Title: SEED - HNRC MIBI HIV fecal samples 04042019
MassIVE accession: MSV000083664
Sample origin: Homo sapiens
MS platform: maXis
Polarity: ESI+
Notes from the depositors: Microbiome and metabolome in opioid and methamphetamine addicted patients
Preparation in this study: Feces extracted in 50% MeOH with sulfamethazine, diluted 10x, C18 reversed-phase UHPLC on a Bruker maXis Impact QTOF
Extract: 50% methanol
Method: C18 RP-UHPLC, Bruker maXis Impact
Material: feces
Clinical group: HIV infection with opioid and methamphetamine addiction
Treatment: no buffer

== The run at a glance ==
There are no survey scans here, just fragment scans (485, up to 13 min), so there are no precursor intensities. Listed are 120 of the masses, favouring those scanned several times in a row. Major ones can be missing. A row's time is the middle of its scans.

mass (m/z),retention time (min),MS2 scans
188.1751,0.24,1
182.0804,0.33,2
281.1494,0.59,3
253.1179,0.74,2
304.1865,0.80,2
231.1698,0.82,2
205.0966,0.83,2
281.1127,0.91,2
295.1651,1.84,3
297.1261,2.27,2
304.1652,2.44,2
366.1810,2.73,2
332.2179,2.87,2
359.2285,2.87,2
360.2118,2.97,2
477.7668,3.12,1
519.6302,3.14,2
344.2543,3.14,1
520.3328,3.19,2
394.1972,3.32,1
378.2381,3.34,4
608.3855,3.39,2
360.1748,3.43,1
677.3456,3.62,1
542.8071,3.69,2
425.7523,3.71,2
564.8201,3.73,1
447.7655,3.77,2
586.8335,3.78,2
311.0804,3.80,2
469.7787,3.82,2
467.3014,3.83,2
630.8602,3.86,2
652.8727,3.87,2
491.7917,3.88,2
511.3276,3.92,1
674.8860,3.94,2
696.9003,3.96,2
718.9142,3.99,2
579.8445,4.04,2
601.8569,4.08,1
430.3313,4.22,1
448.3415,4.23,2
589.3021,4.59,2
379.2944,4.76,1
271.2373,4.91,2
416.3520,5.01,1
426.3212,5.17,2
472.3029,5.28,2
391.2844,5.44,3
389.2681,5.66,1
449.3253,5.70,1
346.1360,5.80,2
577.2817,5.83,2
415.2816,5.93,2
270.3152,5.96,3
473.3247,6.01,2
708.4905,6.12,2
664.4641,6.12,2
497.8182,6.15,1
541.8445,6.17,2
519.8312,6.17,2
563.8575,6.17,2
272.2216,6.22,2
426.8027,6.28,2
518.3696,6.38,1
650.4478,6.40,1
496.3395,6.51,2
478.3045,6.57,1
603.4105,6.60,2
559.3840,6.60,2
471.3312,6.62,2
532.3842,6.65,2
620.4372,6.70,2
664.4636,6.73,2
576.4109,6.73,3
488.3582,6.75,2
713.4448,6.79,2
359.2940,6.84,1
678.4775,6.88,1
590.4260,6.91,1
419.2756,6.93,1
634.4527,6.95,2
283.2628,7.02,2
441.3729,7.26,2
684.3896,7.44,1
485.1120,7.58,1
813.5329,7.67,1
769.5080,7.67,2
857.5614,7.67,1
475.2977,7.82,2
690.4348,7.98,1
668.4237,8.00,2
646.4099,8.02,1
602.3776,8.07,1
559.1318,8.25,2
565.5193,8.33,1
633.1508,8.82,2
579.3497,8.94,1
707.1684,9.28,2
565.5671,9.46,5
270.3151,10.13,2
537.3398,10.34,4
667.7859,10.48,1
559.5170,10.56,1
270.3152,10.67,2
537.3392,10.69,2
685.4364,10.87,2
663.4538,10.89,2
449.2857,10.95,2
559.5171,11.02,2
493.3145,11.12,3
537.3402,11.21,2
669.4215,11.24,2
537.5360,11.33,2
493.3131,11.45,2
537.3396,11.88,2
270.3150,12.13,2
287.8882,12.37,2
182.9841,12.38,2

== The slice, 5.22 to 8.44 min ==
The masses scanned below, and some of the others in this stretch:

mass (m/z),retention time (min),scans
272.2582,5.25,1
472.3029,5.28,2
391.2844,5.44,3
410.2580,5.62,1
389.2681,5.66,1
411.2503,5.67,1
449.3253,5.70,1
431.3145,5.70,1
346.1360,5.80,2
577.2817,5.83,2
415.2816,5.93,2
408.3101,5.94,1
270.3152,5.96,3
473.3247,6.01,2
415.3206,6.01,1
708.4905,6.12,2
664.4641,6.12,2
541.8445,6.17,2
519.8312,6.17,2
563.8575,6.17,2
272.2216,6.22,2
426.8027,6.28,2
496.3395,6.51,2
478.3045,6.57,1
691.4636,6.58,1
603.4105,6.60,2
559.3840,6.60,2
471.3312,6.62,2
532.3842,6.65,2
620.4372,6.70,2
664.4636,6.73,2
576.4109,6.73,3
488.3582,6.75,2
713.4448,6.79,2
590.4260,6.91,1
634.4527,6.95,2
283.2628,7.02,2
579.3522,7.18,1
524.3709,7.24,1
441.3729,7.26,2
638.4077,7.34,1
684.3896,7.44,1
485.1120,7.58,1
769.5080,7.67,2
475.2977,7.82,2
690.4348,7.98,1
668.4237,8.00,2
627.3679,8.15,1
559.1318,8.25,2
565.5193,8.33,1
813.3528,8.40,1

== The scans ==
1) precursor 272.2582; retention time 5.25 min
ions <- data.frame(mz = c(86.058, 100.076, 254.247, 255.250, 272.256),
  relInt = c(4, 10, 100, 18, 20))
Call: Ion C16H34NO2+, likely [M+H]+ of C16H33NO2; structure open.
Candidates for C16H33NO2 [M+H]+, with the chance of each: CCCCCCCCCCCCN1CCOC(O)C1 (in silico) (0.11) | other (0.89)
Annotated peaks: 272.256 = precursor | 254.247 = C16H32NO+ | 100.076 = C5H10NO+

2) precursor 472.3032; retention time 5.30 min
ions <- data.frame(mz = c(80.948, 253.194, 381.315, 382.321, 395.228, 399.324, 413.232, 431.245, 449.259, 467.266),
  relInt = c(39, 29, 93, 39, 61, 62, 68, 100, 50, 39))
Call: Composition C26H43NNaO5+; not identified further. A better scan would help confirm this. Much of the strong signal is not assigned to this ion.

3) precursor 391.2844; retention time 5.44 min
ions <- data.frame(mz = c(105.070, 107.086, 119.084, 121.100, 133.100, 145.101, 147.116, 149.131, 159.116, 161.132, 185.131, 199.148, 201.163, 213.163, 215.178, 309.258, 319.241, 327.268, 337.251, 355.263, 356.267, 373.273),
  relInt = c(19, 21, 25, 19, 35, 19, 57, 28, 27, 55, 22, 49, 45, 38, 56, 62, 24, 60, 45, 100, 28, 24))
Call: Composition C24H39O4+; not identified further. Class: Steroids and steroid derivatives.
Annotated peaks: 373.273 = C24H37O3+ | 337.251 = C24H33O+ | 327.268 = C23H35O+ | 319.241 = C24H31+ | 215.178 = C16H23+ | 213.163 = C16H21+ | 201.163 = C15H21+ | 185.131 = C14H17+ | 161.132 = C12H17+ | 159.116 = C12H15+ | 149.131 = C11H17+ | 147.116 = C11H15+ | 145.101 = C11H13+ | 133.100 = C10H13+ | 121.100 = C9H13+ | 119.084 = C9H11+

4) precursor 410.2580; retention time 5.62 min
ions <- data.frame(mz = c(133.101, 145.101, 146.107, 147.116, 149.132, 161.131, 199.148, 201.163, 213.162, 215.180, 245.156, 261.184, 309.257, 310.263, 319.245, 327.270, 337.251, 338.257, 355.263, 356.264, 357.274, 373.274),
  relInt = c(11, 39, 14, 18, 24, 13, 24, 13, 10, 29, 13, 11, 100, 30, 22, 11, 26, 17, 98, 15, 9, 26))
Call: Fragments with one fitting formula: 161.131 C12H17+, 147.116 C11H15+. No confident formula. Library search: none.

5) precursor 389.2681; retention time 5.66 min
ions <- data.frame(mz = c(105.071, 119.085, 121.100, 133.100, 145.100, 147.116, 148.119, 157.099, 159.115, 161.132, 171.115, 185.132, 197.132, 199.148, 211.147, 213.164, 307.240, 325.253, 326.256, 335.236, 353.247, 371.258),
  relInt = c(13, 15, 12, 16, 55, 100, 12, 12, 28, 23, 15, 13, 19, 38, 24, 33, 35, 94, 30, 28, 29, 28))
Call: [M+H]+ of C24H36O4; best candidate, uncertain: 3,12-Diketocholanic acid, CC(CCC(=O)O)C1CCC2C3CCC4CC(=O)CCC4(C)C3CC(=O)C12C. Class: Steroids and steroid derivatives.
Candidates for C24H36O4 [M+H]+, with the chance of each: 3,12-Diketocholanic acid, CC(CCC(=O)O)C1CCC2C3CCC4CC(=O)CCC4(C)C3CC(=O)C12C (0.69) | 7,12-Dioxo-5beta-cholan-24-oic acid, CC(CCC(=O)O)C1CCC2C3C(=O)CC4CCCCC4(C)C3CC(=O)C12C (0.03) | other (0.28)
Annotated peaks: 307.240 = C23H31+ | 211.147 = C16H19+ | 197.132 = C15H17+ | 171.115 = C13H15+ | 161.132 = C12H17+ | 159.115 = C12H15+ | 157.099 = C12H13+ | 147.116 = C11H15+ | 145.100 = C11H13+ | 133.100 = C10H13+ | 121.100 = C9H13+ | 119.085 = C9H11+

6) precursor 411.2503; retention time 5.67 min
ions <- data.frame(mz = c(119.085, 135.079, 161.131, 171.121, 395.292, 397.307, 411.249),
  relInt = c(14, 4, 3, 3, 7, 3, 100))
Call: Elutes with scan 5, and the two masses fit one molecule, C24H36O4, as [M+H]+ there and [M+Na]+ here. So this ion is probably C24H36NaO4+.
Annotated peaks: 411.249 = precursor | 161.131 = C12H17+ | 135.079 = C9H11O+ | 119.085 = C9H11+

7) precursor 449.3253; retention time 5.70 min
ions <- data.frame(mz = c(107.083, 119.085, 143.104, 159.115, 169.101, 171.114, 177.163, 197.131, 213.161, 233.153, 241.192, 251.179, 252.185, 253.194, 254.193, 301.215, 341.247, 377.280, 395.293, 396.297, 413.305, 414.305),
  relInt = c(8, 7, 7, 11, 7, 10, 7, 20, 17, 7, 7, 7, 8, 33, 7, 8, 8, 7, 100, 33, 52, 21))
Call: Tentative composition C27H45O5+. This ion alone may not settle the call.
Annotated peaks: 395.293 = C27H39O2+ | 377.280 = C27H37O+ | 301.215 = C20H29O2+ | 233.153 = C15H21O2+ | 213.161 = C16H21+ | 197.131 = C15H17+ | 177.163 = C13H21+ | 169.101 = C13H13+ | 159.115 = C12H15+ | 119.085 = C9H11+

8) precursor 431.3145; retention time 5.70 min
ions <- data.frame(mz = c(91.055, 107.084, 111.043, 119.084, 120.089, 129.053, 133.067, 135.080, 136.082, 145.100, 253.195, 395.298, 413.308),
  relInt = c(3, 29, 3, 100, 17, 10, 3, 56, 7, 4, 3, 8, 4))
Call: Ion C27H43O4+, likely [M+H]+ of C27H42O4; structure open.
Annotated peaks: 135.080 = C9H11O+ | 129.053 = C6H9O3+ | 119.084 = C9H11+ | 107.084 = C8H11+

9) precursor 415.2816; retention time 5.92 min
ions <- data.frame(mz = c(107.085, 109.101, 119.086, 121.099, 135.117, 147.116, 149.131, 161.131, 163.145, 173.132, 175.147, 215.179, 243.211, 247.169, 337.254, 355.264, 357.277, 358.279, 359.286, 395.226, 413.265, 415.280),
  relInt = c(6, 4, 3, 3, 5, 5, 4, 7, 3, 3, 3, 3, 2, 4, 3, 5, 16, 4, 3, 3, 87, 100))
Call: Composition C24H40NaO4+; not identified further.

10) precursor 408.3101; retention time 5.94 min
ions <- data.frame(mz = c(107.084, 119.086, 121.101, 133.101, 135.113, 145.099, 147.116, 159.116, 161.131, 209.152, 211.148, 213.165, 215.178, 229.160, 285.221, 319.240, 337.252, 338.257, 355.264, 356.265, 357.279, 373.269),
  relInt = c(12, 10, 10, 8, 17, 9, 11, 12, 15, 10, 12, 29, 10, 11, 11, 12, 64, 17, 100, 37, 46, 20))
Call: Composition C24H42NO4+; not identified further. This ion alone may not settle the call.

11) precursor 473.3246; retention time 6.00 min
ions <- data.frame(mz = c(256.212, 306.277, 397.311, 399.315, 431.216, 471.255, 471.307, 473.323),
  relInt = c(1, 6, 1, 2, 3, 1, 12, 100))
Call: Composition C27H46NaO5+; not identified further. A better scan would help confirm this.

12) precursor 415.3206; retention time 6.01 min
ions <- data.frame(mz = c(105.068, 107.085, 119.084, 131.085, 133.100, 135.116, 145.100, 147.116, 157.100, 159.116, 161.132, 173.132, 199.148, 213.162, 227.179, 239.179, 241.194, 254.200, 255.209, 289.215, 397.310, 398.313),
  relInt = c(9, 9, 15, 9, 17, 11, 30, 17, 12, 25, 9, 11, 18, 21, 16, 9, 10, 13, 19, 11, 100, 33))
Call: Composition C27H43O3+; not identified further. Class: Steroids and steroid derivatives. Possibly formed in the source.
Annotated peaks: 289.215 = C19H29O2+ | 255.209 = C19H27+ | 254.200 = C19H26+• | 241.194 = C18H25+ | 213.162 = C16H21+ | 173.132 = C13H17+ | 161.132 = C12H17+ | 159.116 = C12H15+ | 157.100 = C12H13+ | 147.116 = C11H15+ | 145.100 = C11H13+ | 135.116 = C10H15+ | 133.100 = C10H13+ | 131.085 = C10H11+ | 107.085 = C8H11+ | 105.068 = C8H9+

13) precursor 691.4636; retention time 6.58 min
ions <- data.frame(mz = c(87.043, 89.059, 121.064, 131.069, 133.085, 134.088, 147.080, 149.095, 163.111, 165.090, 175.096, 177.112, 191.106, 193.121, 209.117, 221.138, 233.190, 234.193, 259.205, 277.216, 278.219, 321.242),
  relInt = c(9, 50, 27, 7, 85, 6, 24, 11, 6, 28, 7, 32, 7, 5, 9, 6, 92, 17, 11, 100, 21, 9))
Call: Composition C36H67O12+; not identified further.
Annotated peaks: 259.205 = C18H27O+ | 233.190 = C16H25O+ | 221.138 = C10H21O5+ | 209.117 = C12H17O3+ | 193.121 = C12H17O2+ | 191.106 = C12H15O2+ | 177.112 = C8H17O4+ | 175.096 = C8H15O4+ | 165.090 = C10H13O2+ | 163.111 = C11H15O+ | 149.095 = C10H13O+ | 147.080 = C10H11O+ | 133.085 = C6H13O3+ | 131.069 = C6H11O3+ | 121.064 = C8H9O+ | 89.059 = C4H9O2+ | 87.043 = C4H7O2+

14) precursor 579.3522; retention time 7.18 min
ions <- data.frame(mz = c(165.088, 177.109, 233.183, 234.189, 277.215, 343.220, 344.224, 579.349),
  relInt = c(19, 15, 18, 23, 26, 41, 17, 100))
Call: Tentative composition C30H52NaO9+. This ion alone may not settle the call.

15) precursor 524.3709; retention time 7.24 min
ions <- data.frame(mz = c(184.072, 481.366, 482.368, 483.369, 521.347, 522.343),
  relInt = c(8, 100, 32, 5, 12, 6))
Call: Composition C26H55NO7P+; not identified further. A better scan would help confirm this.

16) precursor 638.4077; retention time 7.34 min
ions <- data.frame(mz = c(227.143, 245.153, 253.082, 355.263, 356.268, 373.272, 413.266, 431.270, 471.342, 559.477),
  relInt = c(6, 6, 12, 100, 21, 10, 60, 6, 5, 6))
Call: Tentative composition C38H56NO7+. This ion alone may not settle the call.

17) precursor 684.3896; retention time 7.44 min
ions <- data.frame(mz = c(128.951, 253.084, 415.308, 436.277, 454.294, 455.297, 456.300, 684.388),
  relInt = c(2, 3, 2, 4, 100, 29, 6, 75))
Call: Ranked ion formulas (unconfirmed): C42H54NO7+, score 0.28. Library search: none.

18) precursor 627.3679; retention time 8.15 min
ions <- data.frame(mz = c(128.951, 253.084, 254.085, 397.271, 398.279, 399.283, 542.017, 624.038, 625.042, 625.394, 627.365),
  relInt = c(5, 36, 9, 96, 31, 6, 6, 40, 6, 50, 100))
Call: Tentative composition C38H52NaO6+.
Annotated peaks: 627.365 = precursor | 398.279 = C26H38O3+• | 397.271 = C26H37O3+ | 253.084 = C16H13O3+

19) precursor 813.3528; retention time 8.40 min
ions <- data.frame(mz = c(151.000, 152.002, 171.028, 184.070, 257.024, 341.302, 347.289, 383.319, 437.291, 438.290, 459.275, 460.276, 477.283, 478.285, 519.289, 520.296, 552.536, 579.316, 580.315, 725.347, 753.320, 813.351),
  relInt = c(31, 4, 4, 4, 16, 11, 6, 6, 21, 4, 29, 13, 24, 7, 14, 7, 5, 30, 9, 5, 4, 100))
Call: [M+Na]+ of C37H58O18; a weak lead is CCCCCCCCCCCCCCCCCC(=O)OCC(COC(=O)C(OC(C)=O)C(OC(C)=O)C(=O)O)OC(=O)C(OC(C)=O)C(OC(C)=O)C(=O)O or something close to it.
Annotated peaks: 813.351 = precursor | 580.315 = C29H49NaO10+• | 520.296 = C27H45NaO8+• | 519.289 = C27H44NaO8+ | 477.283 = C27H41O7+ | 459.275 = C20H43O11+ | 347.289 = C21H40NaO2+ | 341.302 = C21H41O3+ | 257.024 = C8H10NaO8+ | 171.028 = C7H7O5+ | 151.000 = C5H4NaO4+

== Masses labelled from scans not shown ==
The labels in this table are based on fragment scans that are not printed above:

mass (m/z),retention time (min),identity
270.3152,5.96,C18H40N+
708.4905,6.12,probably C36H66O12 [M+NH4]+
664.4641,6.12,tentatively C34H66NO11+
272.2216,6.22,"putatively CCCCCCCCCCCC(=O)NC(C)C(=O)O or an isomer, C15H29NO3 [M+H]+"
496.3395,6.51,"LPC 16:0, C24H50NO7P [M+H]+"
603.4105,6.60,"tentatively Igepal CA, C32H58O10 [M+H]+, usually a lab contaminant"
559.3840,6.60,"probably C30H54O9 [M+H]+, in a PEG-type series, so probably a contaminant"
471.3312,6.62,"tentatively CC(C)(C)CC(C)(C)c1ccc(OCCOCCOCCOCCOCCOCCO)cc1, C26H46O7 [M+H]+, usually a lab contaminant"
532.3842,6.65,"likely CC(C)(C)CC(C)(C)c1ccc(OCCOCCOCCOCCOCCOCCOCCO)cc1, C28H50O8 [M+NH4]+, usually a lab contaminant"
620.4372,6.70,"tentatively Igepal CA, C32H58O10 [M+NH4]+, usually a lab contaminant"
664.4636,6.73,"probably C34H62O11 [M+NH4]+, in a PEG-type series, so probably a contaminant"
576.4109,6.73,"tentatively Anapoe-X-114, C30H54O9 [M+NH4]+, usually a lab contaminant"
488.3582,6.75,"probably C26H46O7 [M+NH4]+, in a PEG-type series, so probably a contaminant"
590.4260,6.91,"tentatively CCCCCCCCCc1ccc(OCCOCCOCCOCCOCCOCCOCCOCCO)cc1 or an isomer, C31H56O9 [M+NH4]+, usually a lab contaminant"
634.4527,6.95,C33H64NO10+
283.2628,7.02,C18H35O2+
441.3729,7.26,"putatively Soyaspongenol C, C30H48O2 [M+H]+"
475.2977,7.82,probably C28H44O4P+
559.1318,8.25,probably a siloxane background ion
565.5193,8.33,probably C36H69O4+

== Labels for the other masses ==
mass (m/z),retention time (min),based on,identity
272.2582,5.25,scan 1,probably C16H33NO2 [M+H]+
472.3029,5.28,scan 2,probably C26H43NNaO5+ (the spectrum may be mixed)
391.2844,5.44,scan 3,C24H39O4+
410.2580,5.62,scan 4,no label
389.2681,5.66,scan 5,"tentatively 3,12-Diketocholanic acid, C24H36O4 [M+H]+"
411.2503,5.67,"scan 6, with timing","probably [M+Na]+ of the molecule that gives 389.2681 (tentatively 3,12-Diketocholanic acid)"
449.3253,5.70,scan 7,tentatively C27H45O5+
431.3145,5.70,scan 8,probably C27H42O4 [M+H]+
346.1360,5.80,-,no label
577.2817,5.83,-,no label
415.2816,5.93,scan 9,probably C24H40NaO4+
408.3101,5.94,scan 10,probably C24H42NO4+
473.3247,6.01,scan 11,probably C27H46NaO5+
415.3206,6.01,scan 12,C27H43O3+
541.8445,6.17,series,"likely an ethoxylated polymer, in a series with steps of C2H4O"
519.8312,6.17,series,"likely an ethoxylated polymer, in a series with steps of C2H4O"
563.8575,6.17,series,"likely an ethoxylated polymer, in a series with steps of C2H4O"
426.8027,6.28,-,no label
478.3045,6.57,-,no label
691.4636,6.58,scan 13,"C36H67O12+, in a PEG-type series, so probably a contaminant"
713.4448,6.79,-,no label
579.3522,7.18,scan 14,tentatively C30H52NaO9+
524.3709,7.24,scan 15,probably C26H55NO7P+
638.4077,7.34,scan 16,tentatively C38H56NO7+
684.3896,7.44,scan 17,no label
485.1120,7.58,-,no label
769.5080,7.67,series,"likely an ethoxylated polymer, in a series with steps of C2H4O"
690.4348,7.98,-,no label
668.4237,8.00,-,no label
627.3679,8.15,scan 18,tentatively C38H52NaO6+
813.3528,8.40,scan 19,"tentatively CCCCCCCCCCCCCCCCCC(=O)OCC(COC(=O)C(OC(C)=O)C(OC(C)=O)C(=O)O)OC(=O)C(OC(C)=O)C(OC(C)=O)C(=O)O or an isomer, C37H58O18 [M+Na]+"

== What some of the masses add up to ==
- At 5.66 min, 2 masses probably come from one molecule, tentatively 3,12-Diketocholanic acid (C24H36O4): 389.2681 [M+H]+ and 411.2503 [M+Na]+.